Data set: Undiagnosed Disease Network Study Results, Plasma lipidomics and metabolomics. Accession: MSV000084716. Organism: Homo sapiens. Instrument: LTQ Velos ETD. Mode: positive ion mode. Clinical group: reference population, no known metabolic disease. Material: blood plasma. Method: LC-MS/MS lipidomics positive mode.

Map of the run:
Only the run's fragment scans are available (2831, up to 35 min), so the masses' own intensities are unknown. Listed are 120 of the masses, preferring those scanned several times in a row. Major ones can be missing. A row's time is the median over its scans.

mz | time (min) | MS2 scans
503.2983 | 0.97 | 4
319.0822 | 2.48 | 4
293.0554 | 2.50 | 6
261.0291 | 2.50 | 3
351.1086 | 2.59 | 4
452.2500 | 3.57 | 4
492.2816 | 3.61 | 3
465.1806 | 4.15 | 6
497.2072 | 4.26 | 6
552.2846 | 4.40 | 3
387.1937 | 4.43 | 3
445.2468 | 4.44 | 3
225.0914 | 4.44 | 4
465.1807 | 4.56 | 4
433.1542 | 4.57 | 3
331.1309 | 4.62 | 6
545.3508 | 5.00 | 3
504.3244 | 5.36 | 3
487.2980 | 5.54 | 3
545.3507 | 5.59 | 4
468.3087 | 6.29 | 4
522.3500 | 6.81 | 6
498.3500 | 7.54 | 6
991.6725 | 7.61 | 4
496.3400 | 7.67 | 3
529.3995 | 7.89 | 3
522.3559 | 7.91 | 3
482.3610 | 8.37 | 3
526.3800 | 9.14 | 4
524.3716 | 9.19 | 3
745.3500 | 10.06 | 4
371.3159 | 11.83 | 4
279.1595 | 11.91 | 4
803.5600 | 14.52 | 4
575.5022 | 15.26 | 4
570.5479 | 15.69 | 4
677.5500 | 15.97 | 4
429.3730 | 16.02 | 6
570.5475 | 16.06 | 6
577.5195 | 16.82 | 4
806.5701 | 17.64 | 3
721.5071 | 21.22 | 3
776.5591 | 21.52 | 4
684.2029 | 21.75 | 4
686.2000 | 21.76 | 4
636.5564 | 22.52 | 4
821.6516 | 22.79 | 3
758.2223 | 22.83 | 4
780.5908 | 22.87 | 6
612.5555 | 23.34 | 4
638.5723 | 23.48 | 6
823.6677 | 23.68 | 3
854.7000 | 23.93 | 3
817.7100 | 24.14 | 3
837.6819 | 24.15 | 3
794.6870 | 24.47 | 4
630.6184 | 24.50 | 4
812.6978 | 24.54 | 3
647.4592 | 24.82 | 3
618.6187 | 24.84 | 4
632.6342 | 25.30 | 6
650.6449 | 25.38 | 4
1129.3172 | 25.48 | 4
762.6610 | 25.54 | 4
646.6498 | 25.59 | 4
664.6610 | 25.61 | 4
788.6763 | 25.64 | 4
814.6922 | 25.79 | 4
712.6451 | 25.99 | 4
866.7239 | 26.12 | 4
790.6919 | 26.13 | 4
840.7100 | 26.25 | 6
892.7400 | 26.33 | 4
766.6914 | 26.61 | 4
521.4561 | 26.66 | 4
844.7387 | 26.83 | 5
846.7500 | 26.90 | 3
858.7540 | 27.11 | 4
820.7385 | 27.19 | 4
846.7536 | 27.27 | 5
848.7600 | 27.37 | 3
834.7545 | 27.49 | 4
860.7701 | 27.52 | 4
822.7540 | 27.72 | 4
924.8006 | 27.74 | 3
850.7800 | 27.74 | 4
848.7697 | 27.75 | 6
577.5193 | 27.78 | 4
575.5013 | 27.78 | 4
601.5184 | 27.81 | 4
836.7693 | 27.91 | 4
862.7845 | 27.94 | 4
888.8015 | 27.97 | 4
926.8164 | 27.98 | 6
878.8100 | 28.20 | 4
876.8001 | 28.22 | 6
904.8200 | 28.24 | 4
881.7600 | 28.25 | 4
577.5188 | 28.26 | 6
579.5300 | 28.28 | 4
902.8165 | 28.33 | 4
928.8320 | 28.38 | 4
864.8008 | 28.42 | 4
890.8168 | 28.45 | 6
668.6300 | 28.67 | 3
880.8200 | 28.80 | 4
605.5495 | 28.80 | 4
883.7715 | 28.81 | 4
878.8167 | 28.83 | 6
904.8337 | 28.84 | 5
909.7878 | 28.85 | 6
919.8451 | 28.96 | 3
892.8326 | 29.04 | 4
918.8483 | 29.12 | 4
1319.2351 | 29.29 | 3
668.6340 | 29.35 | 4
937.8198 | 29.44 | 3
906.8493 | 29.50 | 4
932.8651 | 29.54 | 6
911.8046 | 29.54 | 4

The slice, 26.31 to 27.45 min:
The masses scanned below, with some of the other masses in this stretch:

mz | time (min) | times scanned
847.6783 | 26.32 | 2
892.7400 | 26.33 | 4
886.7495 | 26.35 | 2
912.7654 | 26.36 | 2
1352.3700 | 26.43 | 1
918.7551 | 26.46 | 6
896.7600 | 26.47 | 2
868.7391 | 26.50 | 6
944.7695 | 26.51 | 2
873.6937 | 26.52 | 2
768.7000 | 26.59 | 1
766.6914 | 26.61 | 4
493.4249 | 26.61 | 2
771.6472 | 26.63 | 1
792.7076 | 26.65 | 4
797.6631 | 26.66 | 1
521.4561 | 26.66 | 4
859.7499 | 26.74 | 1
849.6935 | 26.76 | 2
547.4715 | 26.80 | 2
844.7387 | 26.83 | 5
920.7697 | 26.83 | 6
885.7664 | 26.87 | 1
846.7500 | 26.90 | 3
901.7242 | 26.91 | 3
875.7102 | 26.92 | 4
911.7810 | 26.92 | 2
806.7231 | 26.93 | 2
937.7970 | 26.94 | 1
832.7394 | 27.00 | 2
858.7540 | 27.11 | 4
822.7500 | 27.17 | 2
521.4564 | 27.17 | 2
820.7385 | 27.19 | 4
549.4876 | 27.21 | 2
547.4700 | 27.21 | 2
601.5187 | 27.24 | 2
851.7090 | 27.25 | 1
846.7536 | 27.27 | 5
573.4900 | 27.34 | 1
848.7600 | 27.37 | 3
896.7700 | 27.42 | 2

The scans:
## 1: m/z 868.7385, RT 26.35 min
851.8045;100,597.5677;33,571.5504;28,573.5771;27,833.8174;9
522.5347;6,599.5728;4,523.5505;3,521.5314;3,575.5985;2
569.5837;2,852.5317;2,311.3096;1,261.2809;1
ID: Best ion formula, uncertain: C55H98NO6+. This scan alone may not settle the call. Much of the strong signal is not assigned to this ion.

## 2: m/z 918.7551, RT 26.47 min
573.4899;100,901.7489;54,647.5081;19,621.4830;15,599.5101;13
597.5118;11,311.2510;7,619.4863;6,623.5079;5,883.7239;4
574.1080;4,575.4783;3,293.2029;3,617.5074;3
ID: Ion formula C59H100NO6+; adduct and structure open.
Fragment ions:
  m/z 901.7489 C59H99NO5+•
  m/z 573.4899 C37H65O4+

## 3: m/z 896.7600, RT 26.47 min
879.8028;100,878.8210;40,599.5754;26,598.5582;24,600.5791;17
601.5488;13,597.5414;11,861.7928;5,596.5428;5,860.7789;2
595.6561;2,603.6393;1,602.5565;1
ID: Best ion formula, uncertain: C57H100NO6+. The selected precursor is its M+2 isotope peak.

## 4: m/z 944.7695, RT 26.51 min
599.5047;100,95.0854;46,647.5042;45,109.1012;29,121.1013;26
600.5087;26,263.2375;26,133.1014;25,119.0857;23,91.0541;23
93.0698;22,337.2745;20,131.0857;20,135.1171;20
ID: Level 3: TG 58:10 | C61H98O6 | [M+NH4]+.
Fragment ions:
  m/z 647.5042 C43H67O4+
  m/z 599.5047 C39H67O4+
  m/z 337.2745 C21H37O3+
  m/z 263.2375 C18H31O+
  m/z 135.1171 C10H15+
  m/z 133.1014 C10H13+
  m/z 131.0857 C10H11+
  m/z 121.1013 C9H13+
  m/z 119.0857 C9H11+
  m/z 109.1012 C8H13+
  m/z 95.0854 C7H11+
  m/z 93.0698 C7H9+
  m/z 91.0541 C7H7+

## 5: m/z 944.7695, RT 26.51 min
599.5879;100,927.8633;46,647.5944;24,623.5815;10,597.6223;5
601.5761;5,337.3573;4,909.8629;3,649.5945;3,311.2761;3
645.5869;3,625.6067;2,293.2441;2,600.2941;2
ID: Best ion formula, uncertain: C61H102NO6+. This scan alone may not settle the call.
Fragment ions:
  m/z 601.5761 C37H77O5+

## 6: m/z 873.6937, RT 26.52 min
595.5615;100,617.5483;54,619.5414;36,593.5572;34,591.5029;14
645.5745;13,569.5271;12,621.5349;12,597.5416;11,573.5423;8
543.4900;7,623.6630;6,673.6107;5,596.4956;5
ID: Ion formula C55H94NaO6+; adduct and structure open. This scan alone may not settle the call.

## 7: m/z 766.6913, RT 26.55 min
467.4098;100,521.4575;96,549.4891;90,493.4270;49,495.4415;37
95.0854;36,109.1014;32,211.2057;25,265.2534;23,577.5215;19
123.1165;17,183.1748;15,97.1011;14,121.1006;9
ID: triacylglycerol; TG 44:1; C47H88O6; [M+NH4]+.
Fragment ions:
  m/z 577.5215 C37H69O4+
  m/z 549.4891 C35H65O4+
  m/z 521.4575 C33H61O4+
  m/z 495.4415 C31H59O4+
  m/z 493.4270 C31H57O4+
  m/z 467.4098 C29H55O4+
  m/z 265.2534 C18H33O+
  m/z 211.2057 C14H27O+
  m/z 183.1748 C12H23O+
  m/z 123.1165 C9H15+
  m/z 121.1006 C9H13+
  m/z 109.1014 C8H13+
  m/z 97.1011 C7H13+
  m/z 95.0854 C7H11+

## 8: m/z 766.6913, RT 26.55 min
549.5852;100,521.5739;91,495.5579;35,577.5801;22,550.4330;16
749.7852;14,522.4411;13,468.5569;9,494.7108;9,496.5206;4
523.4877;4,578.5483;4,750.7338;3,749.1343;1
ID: Ion formula C47H92NO6+; adduct and structure open. This scan alone may not settle the call.

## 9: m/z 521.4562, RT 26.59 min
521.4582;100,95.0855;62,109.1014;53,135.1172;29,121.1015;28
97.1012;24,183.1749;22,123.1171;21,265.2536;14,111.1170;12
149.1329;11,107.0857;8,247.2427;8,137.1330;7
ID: Ion formula C33H61O4+; adduct and structure open.
Fragment ions:
  m/z 521.4582 C33H61O4+ (precursor)
  m/z 265.2536 C18H33O+
  m/z 247.2427 C18H31+
  m/z 183.1749 C12H23O+
  m/z 149.1329 C11H17+
  m/z 137.1330 C10H17+
  m/z 135.1172 C10H15+
  m/z 123.1171 C9H15+
  m/z 121.1015 C9H13+
  m/z 111.1170 C8H15+
  m/z 109.1014 C8H13+
  m/z 107.0857 C8H11+
  m/z 97.1012 C7H13+
  m/z 95.0855 C7H11+

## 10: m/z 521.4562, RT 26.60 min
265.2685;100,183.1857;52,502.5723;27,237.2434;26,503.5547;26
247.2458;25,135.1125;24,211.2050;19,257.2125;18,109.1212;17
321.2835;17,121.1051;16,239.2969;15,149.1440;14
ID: Best ion formula, uncertain: C33H61O4+. Much of the strong signal is not assigned to this ion.

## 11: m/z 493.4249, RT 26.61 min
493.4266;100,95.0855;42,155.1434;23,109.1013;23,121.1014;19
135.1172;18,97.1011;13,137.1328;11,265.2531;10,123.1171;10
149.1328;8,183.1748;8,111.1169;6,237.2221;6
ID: Ion formula C31H57O4+; adduct and structure open.
Fragment ions:
  m/z 493.4266 C31H57O4+ (precursor)
  m/z 265.2531 C18H33O+
  m/z 237.2221 C16H29O+
  m/z 183.1748 C12H23O+
  m/z 155.1434 C10H19O+
  m/z 149.1328 C11H17+
  m/z 137.1328 C10H17+
  m/z 135.1172 C10H15+
  m/z 123.1171 C9H15+
  m/z 121.1014 C9H13+
  m/z 111.1169 C8H15+
  m/z 109.1013 C8H13+
  m/z 97.1011 C7H13+
  m/z 95.0855 C7H11+

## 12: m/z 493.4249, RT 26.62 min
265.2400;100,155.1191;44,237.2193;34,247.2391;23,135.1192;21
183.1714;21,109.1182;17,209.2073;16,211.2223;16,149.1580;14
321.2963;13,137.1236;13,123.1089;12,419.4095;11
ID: Best ion formula, uncertain: C31H57O4+. Much of the strong signal is not assigned to this ion.

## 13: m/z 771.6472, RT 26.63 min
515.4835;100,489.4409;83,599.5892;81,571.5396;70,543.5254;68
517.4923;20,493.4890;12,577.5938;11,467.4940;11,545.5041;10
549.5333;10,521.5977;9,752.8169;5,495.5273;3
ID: Appears at about the same time as scan 7, and together they fit one molecule, C47H88O6, as [M+NH4]+ there and [M+Na]+ here. That would make the ion C47H88NaO6+.

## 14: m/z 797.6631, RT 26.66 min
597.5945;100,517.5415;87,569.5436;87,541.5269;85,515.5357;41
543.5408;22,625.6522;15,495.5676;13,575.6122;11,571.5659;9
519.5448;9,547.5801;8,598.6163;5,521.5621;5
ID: Ion formula C49H90NaO6+; adduct and structure open. This scan alone may not settle the call.

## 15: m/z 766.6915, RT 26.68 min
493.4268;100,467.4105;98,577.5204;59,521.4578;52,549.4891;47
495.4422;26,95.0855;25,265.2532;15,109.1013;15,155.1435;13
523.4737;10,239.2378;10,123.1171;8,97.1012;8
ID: Level 3: TG 44:1 | C47H88O6 | [M+NH4]+.
Fragment ions:
  m/z 577.5204 C37H69O4+
  m/z 549.4891 C35H65O4+
  m/z 523.4737 C33H63O4+
  m/z 521.4578 C33H61O4+
  m/z 495.4422 C31H59O4+
  m/z 493.4268 C31H57O4+
  m/z 467.4105 C29H55O4+
  m/z 265.2532 C18H33O+
  m/z 239.2378 C16H31O+
  m/z 155.1435 C10H19O+
  m/z 123.1171 C9H15+
  m/z 109.1013 C8H13+
  m/z 97.1012 C7H13+
  m/z 95.0855 C7H11+

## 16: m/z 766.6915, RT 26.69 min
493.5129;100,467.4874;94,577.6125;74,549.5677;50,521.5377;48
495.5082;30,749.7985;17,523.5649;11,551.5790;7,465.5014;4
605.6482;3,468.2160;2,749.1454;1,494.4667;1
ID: Ion formula C47H92NO6+; adduct and structure open. This scan alone may not settle the call.

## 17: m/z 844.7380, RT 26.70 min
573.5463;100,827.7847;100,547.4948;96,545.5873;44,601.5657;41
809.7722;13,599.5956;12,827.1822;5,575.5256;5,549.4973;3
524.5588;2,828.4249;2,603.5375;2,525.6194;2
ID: Best ion formula, uncertain: C53H98NO6+. This scan alone may not settle the call.
Fragment ions:
  m/z 599.5956 C38H79O4+
  m/z 575.5256 C34H71O6+
  m/z 573.5463 C35H73O5+
  m/z 547.4948 C32H67O6+

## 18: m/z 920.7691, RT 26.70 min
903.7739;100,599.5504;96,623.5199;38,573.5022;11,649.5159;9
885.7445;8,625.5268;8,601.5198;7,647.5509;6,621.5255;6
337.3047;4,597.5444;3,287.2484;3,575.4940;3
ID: Ion formula C59H102NO6+; adduct and structure open. This scan alone may not settle the call.

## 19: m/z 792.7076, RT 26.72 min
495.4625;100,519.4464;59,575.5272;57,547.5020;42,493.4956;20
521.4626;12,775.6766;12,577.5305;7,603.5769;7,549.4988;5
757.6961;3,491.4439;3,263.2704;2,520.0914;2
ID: Ion formula C49H94NO6+; adduct and structure open.

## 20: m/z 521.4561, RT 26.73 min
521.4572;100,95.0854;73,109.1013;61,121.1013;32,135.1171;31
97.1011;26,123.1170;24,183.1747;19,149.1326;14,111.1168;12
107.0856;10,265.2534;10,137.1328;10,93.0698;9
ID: Ion formula C33H61O4+; adduct and structure open. Class: Glycerolipids.
Fragment ions:
  m/z 521.4572 C33H61O4+ (precursor)
  m/z 265.2534 C18H33O+
  m/z 183.1747 C12H23O+
  m/z 149.1326 C11H17+
  m/z 137.1328 C10H17+
  m/z 135.1171 C10H15+
  m/z 123.1170 C9H15+
  m/z 121.1013 C9H13+
  m/z 111.1168 C8H15+
  m/z 109.1013 C8H13+
  m/z 107.0856 C8H11+
  m/z 97.1011 C7H13+
  m/z 95.0854 C7H11+
  m/z 93.0698 C7H9+

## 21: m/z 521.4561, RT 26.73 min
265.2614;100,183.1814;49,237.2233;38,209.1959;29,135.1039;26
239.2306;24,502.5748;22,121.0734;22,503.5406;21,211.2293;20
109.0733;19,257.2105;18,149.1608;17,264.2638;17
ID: Ion formula C33H61O4+; adduct and structure open. This scan alone may not settle the call.

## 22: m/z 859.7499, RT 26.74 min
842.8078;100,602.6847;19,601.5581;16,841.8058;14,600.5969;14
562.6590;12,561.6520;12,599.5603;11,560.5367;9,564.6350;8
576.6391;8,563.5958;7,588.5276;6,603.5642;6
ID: Best ion formula, uncertain: C53H99N2O6+. This ion alone may not settle the call.

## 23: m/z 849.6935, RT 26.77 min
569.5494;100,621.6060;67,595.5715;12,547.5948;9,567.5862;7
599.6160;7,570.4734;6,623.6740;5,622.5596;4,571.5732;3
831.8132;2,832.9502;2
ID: Best ion formula, uncertain: C53H94NaO6+.
Fragment ions:
  m/z 623.6740 C42H87O2+
  m/z 599.6160 C42H79O+
  m/z 569.5494 C36H73O4+

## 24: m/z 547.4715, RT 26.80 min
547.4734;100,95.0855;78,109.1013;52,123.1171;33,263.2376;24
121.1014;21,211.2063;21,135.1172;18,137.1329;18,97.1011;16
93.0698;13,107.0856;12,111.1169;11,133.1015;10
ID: Ion formula C35H63O4+; adduct and structure open.
Fragment ions:
  m/z 547.4734 C35H63O4+ (precursor)
  m/z 263.2376 C18H31O+
  m/z 211.2063 C14H27O+
  m/z 137.1329 C10H17+
  m/z 135.1172 C10H15+
  m/z 133.1015 C10H13+
  m/z 123.1171 C9H15+
  m/z 121.1014 C9H13+
  m/z 111.1169 C8H15+
  m/z 109.1013 C8H13+
  m/z 107.0856 C8H11+
  m/z 97.1011 C7H13+
  m/z 95.0855 C7H11+
  m/z 93.0698 C7H9+

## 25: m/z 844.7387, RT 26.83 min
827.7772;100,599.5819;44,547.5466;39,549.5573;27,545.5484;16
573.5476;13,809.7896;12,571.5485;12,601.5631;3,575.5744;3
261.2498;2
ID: Best ion formula, uncertain: C53H98NO6+. This scan alone may not settle the call.

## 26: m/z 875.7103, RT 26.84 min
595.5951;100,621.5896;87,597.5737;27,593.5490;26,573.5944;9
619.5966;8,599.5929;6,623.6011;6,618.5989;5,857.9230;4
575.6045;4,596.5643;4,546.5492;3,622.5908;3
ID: Ion formula C55H96NaO6+; adduct and structure open. This scan alone may not settle the call.

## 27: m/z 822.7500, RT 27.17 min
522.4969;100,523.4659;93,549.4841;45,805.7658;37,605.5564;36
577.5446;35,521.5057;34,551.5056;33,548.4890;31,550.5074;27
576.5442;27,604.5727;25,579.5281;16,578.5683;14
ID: Formula only (level 4): ion C51H100NO6+; adduct uncertain.
Fragment ions:
  m/z 551.5056 C35H67O4+
  m/z 548.4890 C31H66NO6+

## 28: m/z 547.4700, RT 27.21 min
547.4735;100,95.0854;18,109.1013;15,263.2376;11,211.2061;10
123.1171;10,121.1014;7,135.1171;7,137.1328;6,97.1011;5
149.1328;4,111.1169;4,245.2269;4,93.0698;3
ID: Ion C35H63O4+, likely [M+H-H2O]+ of C35H64O5; structure open. Class: Glycerolipids.
Fragment ions:
  m/z 547.4735 C35H63O4+ (precursor)
  m/z 263.2376 C18H31O+
  m/z 245.2269 C18H29+
  m/z 211.2061 C14H27O+
  m/z 149.1328 C11H17+
  m/z 137.1328 C10H17+
  m/z 135.1171 C10H15+
  m/z 123.1171 C9H15+
  m/z 121.1014 C9H13+
  m/z 111.1169 C8H15+
  m/z 109.1013 C8H13+
  m/z 97.1011 C7H13+
  m/z 95.0854 C7H11+
  m/z 93.0698 C7H9+

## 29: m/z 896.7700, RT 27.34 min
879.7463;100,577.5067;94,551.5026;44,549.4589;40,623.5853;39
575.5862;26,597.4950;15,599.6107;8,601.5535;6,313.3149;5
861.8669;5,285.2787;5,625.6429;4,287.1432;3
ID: Ion formula C57H102NO6+; adduct and structure open.
Fragment ions:
  m/z 879.7463 C57H99O6+
  m/z 601.5535 C40H73O3+
  m/z 599.6107 C42H79O+
  m/z 577.5067 C36H67NO4+•
  m/z 551.5026 C35H67O4+
  m/z 285.2787 C18H37O2+

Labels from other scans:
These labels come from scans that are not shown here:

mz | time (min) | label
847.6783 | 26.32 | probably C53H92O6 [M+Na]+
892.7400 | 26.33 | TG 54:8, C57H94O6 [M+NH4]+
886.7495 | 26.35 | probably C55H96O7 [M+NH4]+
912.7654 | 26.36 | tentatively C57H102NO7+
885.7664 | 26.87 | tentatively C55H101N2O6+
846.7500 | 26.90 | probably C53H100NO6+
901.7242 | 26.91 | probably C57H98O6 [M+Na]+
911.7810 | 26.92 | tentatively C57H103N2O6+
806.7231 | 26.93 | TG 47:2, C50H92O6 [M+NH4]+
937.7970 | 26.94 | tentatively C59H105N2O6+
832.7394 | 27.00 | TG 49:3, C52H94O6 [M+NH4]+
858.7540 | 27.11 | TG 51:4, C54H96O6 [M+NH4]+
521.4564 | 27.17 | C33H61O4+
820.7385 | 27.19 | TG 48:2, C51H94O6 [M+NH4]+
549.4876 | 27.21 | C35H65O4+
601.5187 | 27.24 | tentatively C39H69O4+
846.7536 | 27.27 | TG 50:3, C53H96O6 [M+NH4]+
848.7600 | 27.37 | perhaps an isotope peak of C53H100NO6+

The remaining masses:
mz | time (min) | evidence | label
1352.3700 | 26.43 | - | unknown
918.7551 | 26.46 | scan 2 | C59H100NO6+
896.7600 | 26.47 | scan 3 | perhaps an isotope peak of C57H100NO6+
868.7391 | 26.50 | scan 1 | tentatively C55H98NO6+ (the spectrum may be mixed)
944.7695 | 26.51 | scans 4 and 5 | TG 58:10, C61H98O6 [M+NH4]+
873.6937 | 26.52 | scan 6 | probably C55H94NaO6+
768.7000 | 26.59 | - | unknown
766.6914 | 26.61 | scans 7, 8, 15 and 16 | TG 44:1, C47H88O6 [M+NH4]+
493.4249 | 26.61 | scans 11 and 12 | C31H57O4+
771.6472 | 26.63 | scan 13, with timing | probably [M+Na]+ of the molecule that gives 766.6914 (TG 44:1)
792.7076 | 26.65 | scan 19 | probably C49H94NO6+
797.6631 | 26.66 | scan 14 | probably C49H90NaO6+
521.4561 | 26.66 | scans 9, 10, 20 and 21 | C33H61O4+
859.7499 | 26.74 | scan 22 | tentatively C53H99N2O6+
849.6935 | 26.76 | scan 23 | tentatively C53H94NaO6+
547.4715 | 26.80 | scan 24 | C35H63O4+
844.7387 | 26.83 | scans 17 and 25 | tentatively C53H98NO6+
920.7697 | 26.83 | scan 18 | probably C59H102NO6+
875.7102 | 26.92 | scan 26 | probably C55H96NaO6+
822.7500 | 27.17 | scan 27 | C51H100NO6+
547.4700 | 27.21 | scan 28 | probably C35H64O5 [M+H-H2O]+
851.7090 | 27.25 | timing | probably [M+Na]+ of the molecule that gives 846.7536 (TG 50:3)
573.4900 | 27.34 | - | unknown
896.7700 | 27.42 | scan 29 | C57H102NO6+

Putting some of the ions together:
- At 26.61 min, 2 masses probably come from one molecule, TG 44:1 (C47H88O6): 766.6914 [M+NH4]+ and 771.6472 [M+Na]+.
- At 27.27 min, 2 masses probably come from one molecule, TG 50:3 (C53H96O6): 846.7536 [M+NH4]+ and 851.7090 [M+Na]+.